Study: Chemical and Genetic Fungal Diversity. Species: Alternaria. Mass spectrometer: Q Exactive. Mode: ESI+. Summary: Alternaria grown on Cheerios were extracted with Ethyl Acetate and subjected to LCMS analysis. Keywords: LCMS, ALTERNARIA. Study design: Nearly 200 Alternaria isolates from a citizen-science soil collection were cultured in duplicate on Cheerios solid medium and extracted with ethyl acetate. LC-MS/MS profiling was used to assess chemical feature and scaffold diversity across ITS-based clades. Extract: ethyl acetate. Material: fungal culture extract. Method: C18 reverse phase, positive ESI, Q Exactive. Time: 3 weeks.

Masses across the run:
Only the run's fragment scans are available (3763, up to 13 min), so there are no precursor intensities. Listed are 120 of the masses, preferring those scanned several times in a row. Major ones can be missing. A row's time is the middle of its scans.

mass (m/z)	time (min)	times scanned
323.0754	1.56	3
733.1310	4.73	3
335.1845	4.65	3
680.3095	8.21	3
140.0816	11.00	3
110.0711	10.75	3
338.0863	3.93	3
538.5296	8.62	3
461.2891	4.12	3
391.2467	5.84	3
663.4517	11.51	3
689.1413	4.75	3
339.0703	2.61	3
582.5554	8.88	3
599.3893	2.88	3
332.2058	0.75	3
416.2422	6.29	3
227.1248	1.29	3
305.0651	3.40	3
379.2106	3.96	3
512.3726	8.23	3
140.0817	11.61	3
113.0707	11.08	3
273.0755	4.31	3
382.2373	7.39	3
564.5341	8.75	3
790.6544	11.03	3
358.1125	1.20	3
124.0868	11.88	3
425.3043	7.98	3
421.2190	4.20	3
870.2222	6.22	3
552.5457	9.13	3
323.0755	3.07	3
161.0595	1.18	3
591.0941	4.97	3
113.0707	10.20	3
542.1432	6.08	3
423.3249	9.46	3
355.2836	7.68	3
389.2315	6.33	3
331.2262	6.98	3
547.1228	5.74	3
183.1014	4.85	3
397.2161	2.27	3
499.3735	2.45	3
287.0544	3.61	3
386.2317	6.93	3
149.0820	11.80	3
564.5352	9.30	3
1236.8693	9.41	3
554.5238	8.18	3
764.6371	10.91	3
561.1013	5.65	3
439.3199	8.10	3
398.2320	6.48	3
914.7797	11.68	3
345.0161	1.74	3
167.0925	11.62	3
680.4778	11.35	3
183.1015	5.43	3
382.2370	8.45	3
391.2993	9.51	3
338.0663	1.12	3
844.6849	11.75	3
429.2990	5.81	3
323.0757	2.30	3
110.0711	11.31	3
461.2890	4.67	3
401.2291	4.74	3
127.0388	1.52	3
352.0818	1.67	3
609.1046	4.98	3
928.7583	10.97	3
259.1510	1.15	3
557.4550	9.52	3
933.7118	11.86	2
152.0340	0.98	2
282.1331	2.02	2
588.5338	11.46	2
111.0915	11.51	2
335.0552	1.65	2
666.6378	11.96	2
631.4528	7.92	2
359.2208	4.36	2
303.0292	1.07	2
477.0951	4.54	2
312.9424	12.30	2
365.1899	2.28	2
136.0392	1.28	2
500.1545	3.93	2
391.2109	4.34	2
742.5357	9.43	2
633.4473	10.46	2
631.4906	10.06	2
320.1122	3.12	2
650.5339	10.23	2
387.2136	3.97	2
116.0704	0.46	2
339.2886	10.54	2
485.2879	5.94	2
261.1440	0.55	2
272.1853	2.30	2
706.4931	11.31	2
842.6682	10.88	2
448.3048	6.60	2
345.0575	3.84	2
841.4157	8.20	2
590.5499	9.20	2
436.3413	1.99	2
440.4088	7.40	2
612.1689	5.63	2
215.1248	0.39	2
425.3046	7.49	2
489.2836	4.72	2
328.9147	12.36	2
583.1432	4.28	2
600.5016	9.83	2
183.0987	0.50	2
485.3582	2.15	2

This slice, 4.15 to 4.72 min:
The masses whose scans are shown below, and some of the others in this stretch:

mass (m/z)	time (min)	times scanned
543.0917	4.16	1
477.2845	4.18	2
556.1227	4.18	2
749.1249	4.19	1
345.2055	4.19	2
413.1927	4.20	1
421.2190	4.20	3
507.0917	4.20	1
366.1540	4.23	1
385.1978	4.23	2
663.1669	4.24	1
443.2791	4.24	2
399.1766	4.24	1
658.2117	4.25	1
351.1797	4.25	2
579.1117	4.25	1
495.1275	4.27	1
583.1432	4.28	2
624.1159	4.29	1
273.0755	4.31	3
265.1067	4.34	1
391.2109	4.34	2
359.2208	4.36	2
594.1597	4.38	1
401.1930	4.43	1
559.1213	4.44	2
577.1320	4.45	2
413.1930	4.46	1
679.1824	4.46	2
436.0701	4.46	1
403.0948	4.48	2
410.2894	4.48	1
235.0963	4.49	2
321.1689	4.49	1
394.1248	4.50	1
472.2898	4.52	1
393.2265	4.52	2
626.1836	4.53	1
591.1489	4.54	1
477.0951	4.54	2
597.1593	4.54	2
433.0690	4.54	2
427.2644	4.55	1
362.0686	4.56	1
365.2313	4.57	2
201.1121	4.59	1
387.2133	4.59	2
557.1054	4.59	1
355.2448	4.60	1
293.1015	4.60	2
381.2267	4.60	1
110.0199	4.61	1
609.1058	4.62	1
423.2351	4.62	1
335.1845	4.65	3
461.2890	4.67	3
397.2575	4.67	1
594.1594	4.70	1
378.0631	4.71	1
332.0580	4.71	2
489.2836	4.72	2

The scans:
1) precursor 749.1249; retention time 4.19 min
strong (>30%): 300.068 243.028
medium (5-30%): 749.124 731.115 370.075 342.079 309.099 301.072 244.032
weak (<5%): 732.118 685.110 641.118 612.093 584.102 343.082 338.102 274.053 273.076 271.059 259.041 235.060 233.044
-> Precursor loses H2O to 731.115. Formula candidates: C26H29N4O22+ 0.16. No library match.

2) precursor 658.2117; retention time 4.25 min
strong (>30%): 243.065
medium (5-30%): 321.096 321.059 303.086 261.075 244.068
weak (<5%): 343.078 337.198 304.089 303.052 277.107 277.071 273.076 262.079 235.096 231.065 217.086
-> Composition C32H36NO14+; not identified further. This ion alone may not settle the call.
Peak assignments: 321.096 C16H17O7+; 321.059 C15H13O8+; 303.086 C16H15O6+; 261.075 C14H13O5+; 243.065 C14H11O4+

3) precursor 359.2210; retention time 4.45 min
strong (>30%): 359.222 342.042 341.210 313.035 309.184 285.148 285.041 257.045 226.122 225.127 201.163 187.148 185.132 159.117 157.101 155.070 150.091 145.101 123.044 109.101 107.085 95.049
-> Composition C22H31O4+; not identified further.
Peak assignments: 359.222 precursor; 341.210 C22H29O3+ (H2O lost); 309.184 C21H25O2+; 285.148 C18H21O3+ (C4H10O lost); 225.127 C16H17O+ (C6H14O3 lost); 201.163 C15H21+ (C7H10O4 lost); 187.148 C14H19+ (C8H12O4 lost); 185.132 C14H17+ (C8H14O4 lost); 159.117 C12H15+; 157.101 C12H13+; 155.070 C8H11O3+; 145.101 C11H13+; 123.044 C7H7O2+; 109.101 C8H13+; 107.085 C8H11+; 95.049 C6H7O+

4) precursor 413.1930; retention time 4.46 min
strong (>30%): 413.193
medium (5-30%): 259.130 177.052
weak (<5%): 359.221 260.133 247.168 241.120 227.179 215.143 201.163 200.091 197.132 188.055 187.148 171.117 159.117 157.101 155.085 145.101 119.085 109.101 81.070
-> C22H30NaO6+; most likely C22H30O6 as [M+Na]+. No structure assigned.
Peak assignments: 413.193 precursor; 259.130 C14H20NaO3+ (C8H10O3 lost); 241.120 C14H18NaO2+ (C8H12O4 lost); 227.179 C17H23+ (C5H7NaO6 lost); 215.143 C15H19O+ (C7H11NaO5 lost); 201.163 C15H21+; 197.132 C15H17+; 187.148 C14H19+; 177.052 C8H10NaO3+; 171.117 C13H15+; 159.117 C12H15+; 157.101 C12H13+; 155.085 C12H11+; 145.101 C11H13+; 119.085 C9H11+; 109.101 C8H13+; 81.070 C6H9+

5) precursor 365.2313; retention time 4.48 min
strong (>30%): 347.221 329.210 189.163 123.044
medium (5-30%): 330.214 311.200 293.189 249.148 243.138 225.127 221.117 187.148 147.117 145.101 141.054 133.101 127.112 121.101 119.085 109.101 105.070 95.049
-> Composition C21H33O5+; not identified further.
Peak assignments: 347.221 C21H31O4+ (H2O lost); 329.210 C21H29O3+ (2 H2O lost); 311.200 C21H27O2+ (3 H2O lost); 293.189 C21H25O+; 249.148 C15H21O3+ (C6H12O2 lost); 221.117 C13H17O3+ (C8H16O2 lost); 189.163 C14H21+ (C7H12O5 lost); 187.148 C14H19+ (C7H14O5 lost); 147.117 C11H15+; 145.101 C11H13+; 141.054 C7H9O3+; 133.101 C10H13+; 127.112 C8H15O+; 123.044 C7H7O2+; 121.101 C9H13+; 119.085 C9H11+; 109.101 C8H13+; 105.070 C8H9+; 95.049 C6H7O+

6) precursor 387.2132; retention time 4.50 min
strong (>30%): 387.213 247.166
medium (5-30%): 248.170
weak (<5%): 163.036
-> C21H32NaO5+; most likely C21H32O5 as [M+Na]+. No structure assigned.
Peak assignments: 387.213 precursor; 247.166 C14H24NaO2+ (C7H8O3 lost)
Possible structures for C21H32O5 [M+Na]+ (probability): Talarolutin B, CC1CC(=O)C2=C(O1)OC1(C)CCC3C(C)(C)C(O)CC(O)C3(C)C1C2 22%; Tricycloalternarene 6a, CC(CCC(O)C(C)(C)O)C1=CCC2(C)OC3=C(CC12)C(=O)CCC3O 11%; Tricycloalternarene E, CC(CO)CCCC(C)C1=CCC2(C)OC3=C(CC12O)C(=O)C(O)CC3 11%; Tricycloalternarene 6b, CC(CCC(O)C(C)(C)O)C1=CCC2(C)OC3=C(CC12)C(=O)C(O)CC3 8%; none of these 48%

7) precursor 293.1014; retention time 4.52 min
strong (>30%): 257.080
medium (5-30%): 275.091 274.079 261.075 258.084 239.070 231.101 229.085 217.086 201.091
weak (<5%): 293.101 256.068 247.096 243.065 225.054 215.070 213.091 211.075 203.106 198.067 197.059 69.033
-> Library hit: Altenuene; C15H16O6; [M+H]+; COc1cc(O)c2c(c1)C1=CC(O)C(O)CC1(C)OC2=O.
Peak assignments: 293.101 precursor; 275.091 C15H15O5+ (H2O lost); 257.080 C15H13O4+ (2 H2O lost); 247.096 C14H15O4+ (CH2O2 lost); 239.070 C15H11O3+ (3 H2O lost); 231.101 C14H15O3+ (CH2O3 lost); 229.085 C14H13O3+ (CH2O2 + H2O lost); 225.054 C14H9O3+; 215.070 C13H11O3+ (C2H6O3 lost); 213.091 C14H13O2+ (CH4O4 lost); 211.075 C14H11O2+; 203.106 C13H15O2+ (C2H2O4 lost); 201.091 C13H13O2+ (C2H4O4 lost); 197.059 C13H9O2+

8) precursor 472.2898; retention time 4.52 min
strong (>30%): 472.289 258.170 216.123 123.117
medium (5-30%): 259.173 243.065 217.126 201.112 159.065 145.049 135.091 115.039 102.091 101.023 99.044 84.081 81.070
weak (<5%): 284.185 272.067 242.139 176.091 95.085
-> Tentative composition C24H42NO8+. This scan alone may not settle the call.
Peak assignments: 472.289 precursor; 258.170 C13H24NO4+; 243.065 C14H11O4+; 216.123 C10H18NO4+; 201.112 C10H17O4+; 159.065 C7H11O4+; 145.049 C6H9O4+; 123.117 C9H15+; 115.039 C5H7O3+; 102.091 C5H12NO+; 101.023 C4H5O3+; 99.044 C5H7O2+; 84.081 C5H10N+; 81.070 C6H9+

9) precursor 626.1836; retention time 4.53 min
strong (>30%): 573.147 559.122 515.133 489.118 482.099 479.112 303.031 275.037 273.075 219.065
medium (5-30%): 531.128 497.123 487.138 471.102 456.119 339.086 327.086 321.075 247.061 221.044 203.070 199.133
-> Tentative composition C31H32NO13+. This ion alone may not settle the call.
Peak assignments: 573.147 C27H27NO13+•; 559.122 C30H23O11+; 531.128 C29H23O10+; 515.133 C29H23O9+; 497.123 C29H21O8+; 489.118 C27H21O9+ (C4H11NO4 lost); 487.138 C28H23O8+ (C3H9NO5 lost); 482.099 C28H18O8+•; 479.112 C29H19O7+; 456.119 C27H20O7+•; 339.086 C19H15O6+; 327.086 C18H15O6+; 321.075 C19H13O5+; 273.075 C15H13O5+; 221.044 C11H9O5+; 219.065 C12H11O4+; 203.070 C12H11O3+; 199.133 C11H19O3+

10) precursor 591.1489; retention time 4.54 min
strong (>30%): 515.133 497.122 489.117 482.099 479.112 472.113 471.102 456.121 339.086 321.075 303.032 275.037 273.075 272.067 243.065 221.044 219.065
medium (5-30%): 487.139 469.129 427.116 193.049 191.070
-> C31H27O12+; most likely C31H26O12 as [M+H]+. No structure assigned.
Peak assignments: 515.133 C29H23O9+ (C2H4O3 lost); 497.122 C29H21O8+ (C2H6O4 lost); 489.117 C27H21O9+ (C4H6O3 lost); 487.139 C28H23O8+ (C3H4O4 lost); 482.099 C28H18O8+•; 479.112 C29H19O7+; 472.113 C27H20O8+•; 469.129 C28H21O7+ (C3H6O5 lost); 456.121 C27H20O7+•; 427.116 C26H19O6+ (C5H8O6 lost); 339.086 C19H15O6+; 321.075 C19H13O5+; 273.075 C15H13O5+; 272.067 C15H12O5+•; 243.065 C14H11O4+; 221.044 C11H9O5+; 219.065 C12H11O4+; 193.049 C10H9O4+; 191.070 C11H11O3+

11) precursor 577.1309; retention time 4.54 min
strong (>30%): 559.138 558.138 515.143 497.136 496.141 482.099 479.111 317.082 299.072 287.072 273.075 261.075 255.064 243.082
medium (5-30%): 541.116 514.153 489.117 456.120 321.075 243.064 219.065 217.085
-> Tentative composition C30H25O12+. This scan alone may not settle the call.

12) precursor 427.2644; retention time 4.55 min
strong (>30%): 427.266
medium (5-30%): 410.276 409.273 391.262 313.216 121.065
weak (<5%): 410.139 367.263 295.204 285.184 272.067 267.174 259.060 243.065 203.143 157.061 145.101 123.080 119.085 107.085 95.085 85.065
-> Small ions: 157.061 C6H9N2O3+, 145.101 C11H13+, 123.080 C8H11O+, 121.065 C8H9O+, 119.085 C9H11+, 107.085 C8H11+, 95.085 C7H11+, 85.065 C5H9O+. Formula: undetermined. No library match.

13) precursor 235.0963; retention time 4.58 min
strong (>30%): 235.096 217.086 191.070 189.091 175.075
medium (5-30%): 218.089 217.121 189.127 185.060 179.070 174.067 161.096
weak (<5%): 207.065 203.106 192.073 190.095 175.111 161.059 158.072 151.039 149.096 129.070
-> C13H15O4+; most likely C13H14O4 as [M+H]+. No structure assigned.
Peak assignments: 235.096 precursor; 217.086 C13H13O3+ (H2O lost); 191.070 C11H11O3+ (C2H4O lost); 189.091 C12H13O2+ (CH2O2 lost); 185.060 C12H9O2+; 179.070 C10H11O3+ (C3H4O lost); 175.075 C11H11O2+ (C2H4O2 lost); 161.096 C11H13O+ (C2H2O3 lost)

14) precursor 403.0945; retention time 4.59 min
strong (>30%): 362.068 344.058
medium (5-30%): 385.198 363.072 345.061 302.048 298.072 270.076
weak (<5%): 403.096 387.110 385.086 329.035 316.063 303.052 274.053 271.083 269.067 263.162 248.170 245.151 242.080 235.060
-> Probably not a sample metabolite as such: iron adduct ion, FeC18H23N2O5+.

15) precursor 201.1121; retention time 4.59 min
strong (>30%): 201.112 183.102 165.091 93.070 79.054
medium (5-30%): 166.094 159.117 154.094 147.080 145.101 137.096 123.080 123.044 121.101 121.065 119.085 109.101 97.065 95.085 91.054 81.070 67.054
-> Composition C10H17O4+; not identified further.
Peak assignments: 201.112 precursor; 183.102 C10H15O3+ (H2O lost); 165.091 C10H13O2+ (2 H2O lost); 147.080 C10H11O+ (3 H2O lost); 137.096 C9H13O+ (CH2O2 + H2O lost); 123.080 C8H11O+ (C2H6O3 lost); 123.044 C7H7O2+; 121.101 C9H13+ (CH4O4 lost); 121.065 C8H9O+; 119.085 C9H11+; 109.101 C8H13+ (C2H4O4 lost); 97.065 C6H9O+ (C4H8O3 lost); 95.085 C7H11+ (C3H6O4 lost); 93.070 C7H9+ (C3H8O4 lost); 91.054 C7H7+; 81.070 C6H9+ (C4H8O4 lost); 79.054 C6H7+ (C4H10O4 lost); 67.054 C5H7+ (C5H10O4 lost)

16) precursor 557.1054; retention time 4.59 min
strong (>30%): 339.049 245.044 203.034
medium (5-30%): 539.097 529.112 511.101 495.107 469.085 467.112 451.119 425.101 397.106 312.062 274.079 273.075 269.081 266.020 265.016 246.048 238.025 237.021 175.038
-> C30H21O11+; most likely C30H20O11 as [M+H]+. No structure assigned.
Peak assignments: 539.097 C30H19O10+ (H2O lost); 529.112 C29H21O10+ (CO lost); 511.101 C29H19O9+ (CH2O2 lost); 495.107 C29H19O8+ (CH2O3 lost); 467.112 C28H19O7+ (C2H2O4 lost); 425.101 C26H17O6+ (C4H4O5 lost); 397.106 C25H17O5+ (C5H4O6 lost); 339.049 C18H11O7+; 273.075 C15H13O5+; 269.081 C16H13O4+; 245.044 C13H9O5+; 203.034 C11H7O4+; 175.038 C10H7O3+

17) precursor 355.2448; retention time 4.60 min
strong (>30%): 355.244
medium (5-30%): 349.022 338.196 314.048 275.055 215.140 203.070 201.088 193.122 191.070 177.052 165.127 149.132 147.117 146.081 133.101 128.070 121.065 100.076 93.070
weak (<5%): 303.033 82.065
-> Tentative composition C18H36NaO5+. This ion alone may not settle the call.

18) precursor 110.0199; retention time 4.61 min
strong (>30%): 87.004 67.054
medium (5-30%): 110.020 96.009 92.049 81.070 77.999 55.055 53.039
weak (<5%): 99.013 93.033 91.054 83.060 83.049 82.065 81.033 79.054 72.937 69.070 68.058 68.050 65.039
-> Formula: undetermined. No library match.

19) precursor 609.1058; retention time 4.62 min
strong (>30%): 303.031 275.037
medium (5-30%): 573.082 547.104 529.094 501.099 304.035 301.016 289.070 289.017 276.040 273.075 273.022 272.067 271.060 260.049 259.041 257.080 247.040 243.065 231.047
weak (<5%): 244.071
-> Tentative composition C30H25O12S+. This scan alone may not settle the call.
Peak assignments: 547.104 C29H23O9S+ (CH2O3 lost); 529.094 C29H21O8S+ (CH4O4 lost); 501.099 C28H21O7S+ (C2H4O5 lost); 303.031 C15H11O5S+; 301.016 C15H9O5S+; 289.070 C15H13O6+; 289.017 C14H9O5S+; 275.037 C14H11O4S+; 273.075 C15H13O5+; 273.022 C14H9O4S+; 272.067 C15H12O5+•; 271.060 C15H11O5+; 260.049 C14H12O3S+•; 257.080 C15H13O4+; 243.065 C14H11O4+; 231.047 C13H11O2S+

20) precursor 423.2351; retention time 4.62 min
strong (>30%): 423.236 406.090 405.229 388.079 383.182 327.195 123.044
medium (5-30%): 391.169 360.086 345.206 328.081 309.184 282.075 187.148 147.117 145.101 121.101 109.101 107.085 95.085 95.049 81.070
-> C21H36NaO7+; most likely C21H36O7 as [M+Na]+. No structure assigned. This scan alone may not settle the call.
Peak assignments: 423.236 precursor; 345.206 C21H29O4+; 327.195 C21H27O3+; 187.148 C14H19+; 147.117 C11H15+; 145.101 C11H13+; 123.044 C7H7O2+; 121.101 C9H13+; 109.101 C8H13+; 107.085 C8H11+; 95.085 C7H11+; 95.049 C6H7O+; 81.070 C6H9+

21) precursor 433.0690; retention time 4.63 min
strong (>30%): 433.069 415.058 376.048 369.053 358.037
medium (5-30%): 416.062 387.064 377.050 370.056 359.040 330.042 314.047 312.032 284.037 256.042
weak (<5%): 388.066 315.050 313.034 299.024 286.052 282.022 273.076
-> Probably not a sample metabolite as such: iron adduct ion, FeC18H21N2O7+.

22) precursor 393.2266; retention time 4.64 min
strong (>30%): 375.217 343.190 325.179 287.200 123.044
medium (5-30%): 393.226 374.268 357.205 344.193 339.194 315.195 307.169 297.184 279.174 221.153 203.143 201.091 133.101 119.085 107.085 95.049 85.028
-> Composition C22H33O6+; not identified further.
Peak assignments: 393.226 precursor; 375.217 C22H31O5+ (H2O lost); 357.205 C22H29O4+ (2 H2O lost); 343.190 C21H27O4+; 339.194 C22H27O3+ (3 H2O lost); 325.179 C21H25O3+; 315.195 C20H27O3+ (C2H6O3 lost); 307.169 C21H23O2+; 297.184 C20H25O2+; 287.200 C19H27O2+ (C3H6O4 lost); 279.174 C20H23O+; 221.153 C14H21O2+ (C8H12O4 lost); 203.143 C14H19O+ (C8H14O5 lost); 201.091 C13H13O2+ (C9H20O4 lost); 133.101 C10H13+; 123.044 C7H7O2+; 119.085 C9H11+; 107.085 C8H11+; 95.049 C6H7O+; 85.028 C4H5O2+

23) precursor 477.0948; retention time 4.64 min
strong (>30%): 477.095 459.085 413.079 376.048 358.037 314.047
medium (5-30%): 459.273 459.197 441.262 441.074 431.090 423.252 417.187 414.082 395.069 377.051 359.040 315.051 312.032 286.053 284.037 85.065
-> Tentative composition C21H21N2O9S+.
Peak assignments: 477.095 precursor; 459.085 C21H19N2O8S+ (H2O lost); 441.074 C21H17N2O7S+ (2 H2O lost); 431.090 C20H19N2O7S+ (CH2O2 lost); 413.079 C20H17N2O6S+ (CH2O2 + H2O lost); 395.069 C20H15N2O5S+; 376.048 C17H14NO7S+ (C4H7NO2 lost); 358.037 C17H12NO6S+ (C4H9NO3 lost); 314.047 C16H12NO4S+ (C5H9NO5 lost); 312.032 C16H10NO4S+ (C5H11NO5 lost); 286.053 C15H12NO3S+ (C6H9NO6 lost); 284.037 C15H10NO3S+ (C6H11NO6 lost); 85.065 C5H9O+

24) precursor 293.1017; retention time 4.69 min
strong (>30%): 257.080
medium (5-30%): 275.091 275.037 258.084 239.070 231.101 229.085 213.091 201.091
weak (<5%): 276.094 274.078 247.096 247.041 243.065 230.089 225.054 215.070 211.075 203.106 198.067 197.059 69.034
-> C15H16O6, seen as [M+H]+. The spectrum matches Altenuene, COc1cc(O)c2c(c1)C1=CC(O)C(O)CC1(C)OC2=O (MSI level 2).
Peak assignments: 275.091 C15H15O5+ (H2O lost); 257.080 C15H13O4+ (2 H2O lost); 247.096 C14H15O4+ (CH2O2 lost); 239.070 C15H11O3+ (3 H2O lost); 231.101 C14H15O3+ (CH2O3 lost); 229.085 C14H13O3+ (CH2O2 + H2O lost); 225.054 C14H9O3+; 215.070 C13H11O3+ (C2H6O3 lost); 213.091 C14H13O2+ (CH4O4 lost); 211.075 C14H11O2+; 203.106 C13H15O2+ (C2H2O4 lost); 201.091 C13H13O2+ (C2H4O4 lost); 197.059 C13H9O2+

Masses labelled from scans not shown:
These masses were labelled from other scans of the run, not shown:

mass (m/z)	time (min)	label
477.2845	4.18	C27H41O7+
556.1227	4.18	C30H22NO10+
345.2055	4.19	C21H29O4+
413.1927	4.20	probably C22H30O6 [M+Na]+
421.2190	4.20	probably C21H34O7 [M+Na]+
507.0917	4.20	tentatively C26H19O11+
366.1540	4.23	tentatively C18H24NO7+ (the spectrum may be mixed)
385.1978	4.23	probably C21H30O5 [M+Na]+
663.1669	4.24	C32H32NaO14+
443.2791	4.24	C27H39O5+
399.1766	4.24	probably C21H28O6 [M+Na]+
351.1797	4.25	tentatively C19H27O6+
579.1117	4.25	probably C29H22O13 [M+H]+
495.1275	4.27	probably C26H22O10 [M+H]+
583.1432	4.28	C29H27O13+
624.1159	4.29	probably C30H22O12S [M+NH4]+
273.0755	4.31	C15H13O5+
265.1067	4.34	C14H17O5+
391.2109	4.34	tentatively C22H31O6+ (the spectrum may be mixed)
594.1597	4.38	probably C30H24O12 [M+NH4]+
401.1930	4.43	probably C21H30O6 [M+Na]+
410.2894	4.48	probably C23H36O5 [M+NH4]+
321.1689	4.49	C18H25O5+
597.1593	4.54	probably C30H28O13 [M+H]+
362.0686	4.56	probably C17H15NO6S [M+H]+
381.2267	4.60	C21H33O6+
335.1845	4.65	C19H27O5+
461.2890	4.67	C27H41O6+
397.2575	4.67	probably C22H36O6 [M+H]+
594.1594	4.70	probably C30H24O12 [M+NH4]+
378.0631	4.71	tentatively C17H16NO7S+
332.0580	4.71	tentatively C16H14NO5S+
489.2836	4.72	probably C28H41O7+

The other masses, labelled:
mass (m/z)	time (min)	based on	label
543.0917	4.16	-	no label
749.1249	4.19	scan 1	no label
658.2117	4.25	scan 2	probably C32H36NO14+
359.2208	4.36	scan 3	C22H31O4+
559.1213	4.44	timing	probably [M+H-H2O]+ of the molecule that gives 594.1597 (C30H24O12)
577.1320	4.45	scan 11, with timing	probably [M+H]+ of the molecule that gives 594.1597 (C30H24O12)
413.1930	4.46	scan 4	probably C22H30O6 [M+Na]+
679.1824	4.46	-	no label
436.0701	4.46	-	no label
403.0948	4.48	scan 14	probably an iron adduct ion
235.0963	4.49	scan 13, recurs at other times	probably C13H14O4 [M+H]+ (perhaps background, or a peak's tail)
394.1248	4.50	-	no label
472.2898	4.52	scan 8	tentatively C24H42NO8+
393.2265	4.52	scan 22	C22H33O6+
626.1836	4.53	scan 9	tentatively C31H32NO13+
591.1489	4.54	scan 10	probably C31H26O12 [M+H]+
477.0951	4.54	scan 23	tentatively C21H21N2O9S+
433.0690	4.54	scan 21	probably an iron adduct ion
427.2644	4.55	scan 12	no label
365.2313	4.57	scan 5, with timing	probably [M+H]+ of the molecule that gives 387.2133 (C21H32O5)
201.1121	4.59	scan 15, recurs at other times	C10H17O4+ (perhaps background, or a peak's tail)
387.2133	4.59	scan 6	probably C21H32O5 [M+Na]+
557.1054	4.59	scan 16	probably C30H20O11 [M+H]+
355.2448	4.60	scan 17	tentatively C18H36NaO5+
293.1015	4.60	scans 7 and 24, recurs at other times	putatively Altenuene, C15H16O6 [M+H]+ (perhaps background, or a peak's tail)
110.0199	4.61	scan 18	no label
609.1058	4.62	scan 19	tentatively C30H25O12S+
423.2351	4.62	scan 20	probably C21H36O7 [M+Na]+

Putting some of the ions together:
- At 4.38 min, 3 masses probably come from one molecule, C30H24O12: 594.1597 [M+NH4]+, 577.1320 [M+H]+ and 559.1213 [M+H-H2O]+.
- At 4.59 min, 2 masses probably come from one molecule, C21H32O5: 387.2133 [M+Na]+ and 365.2313 [M+H]+.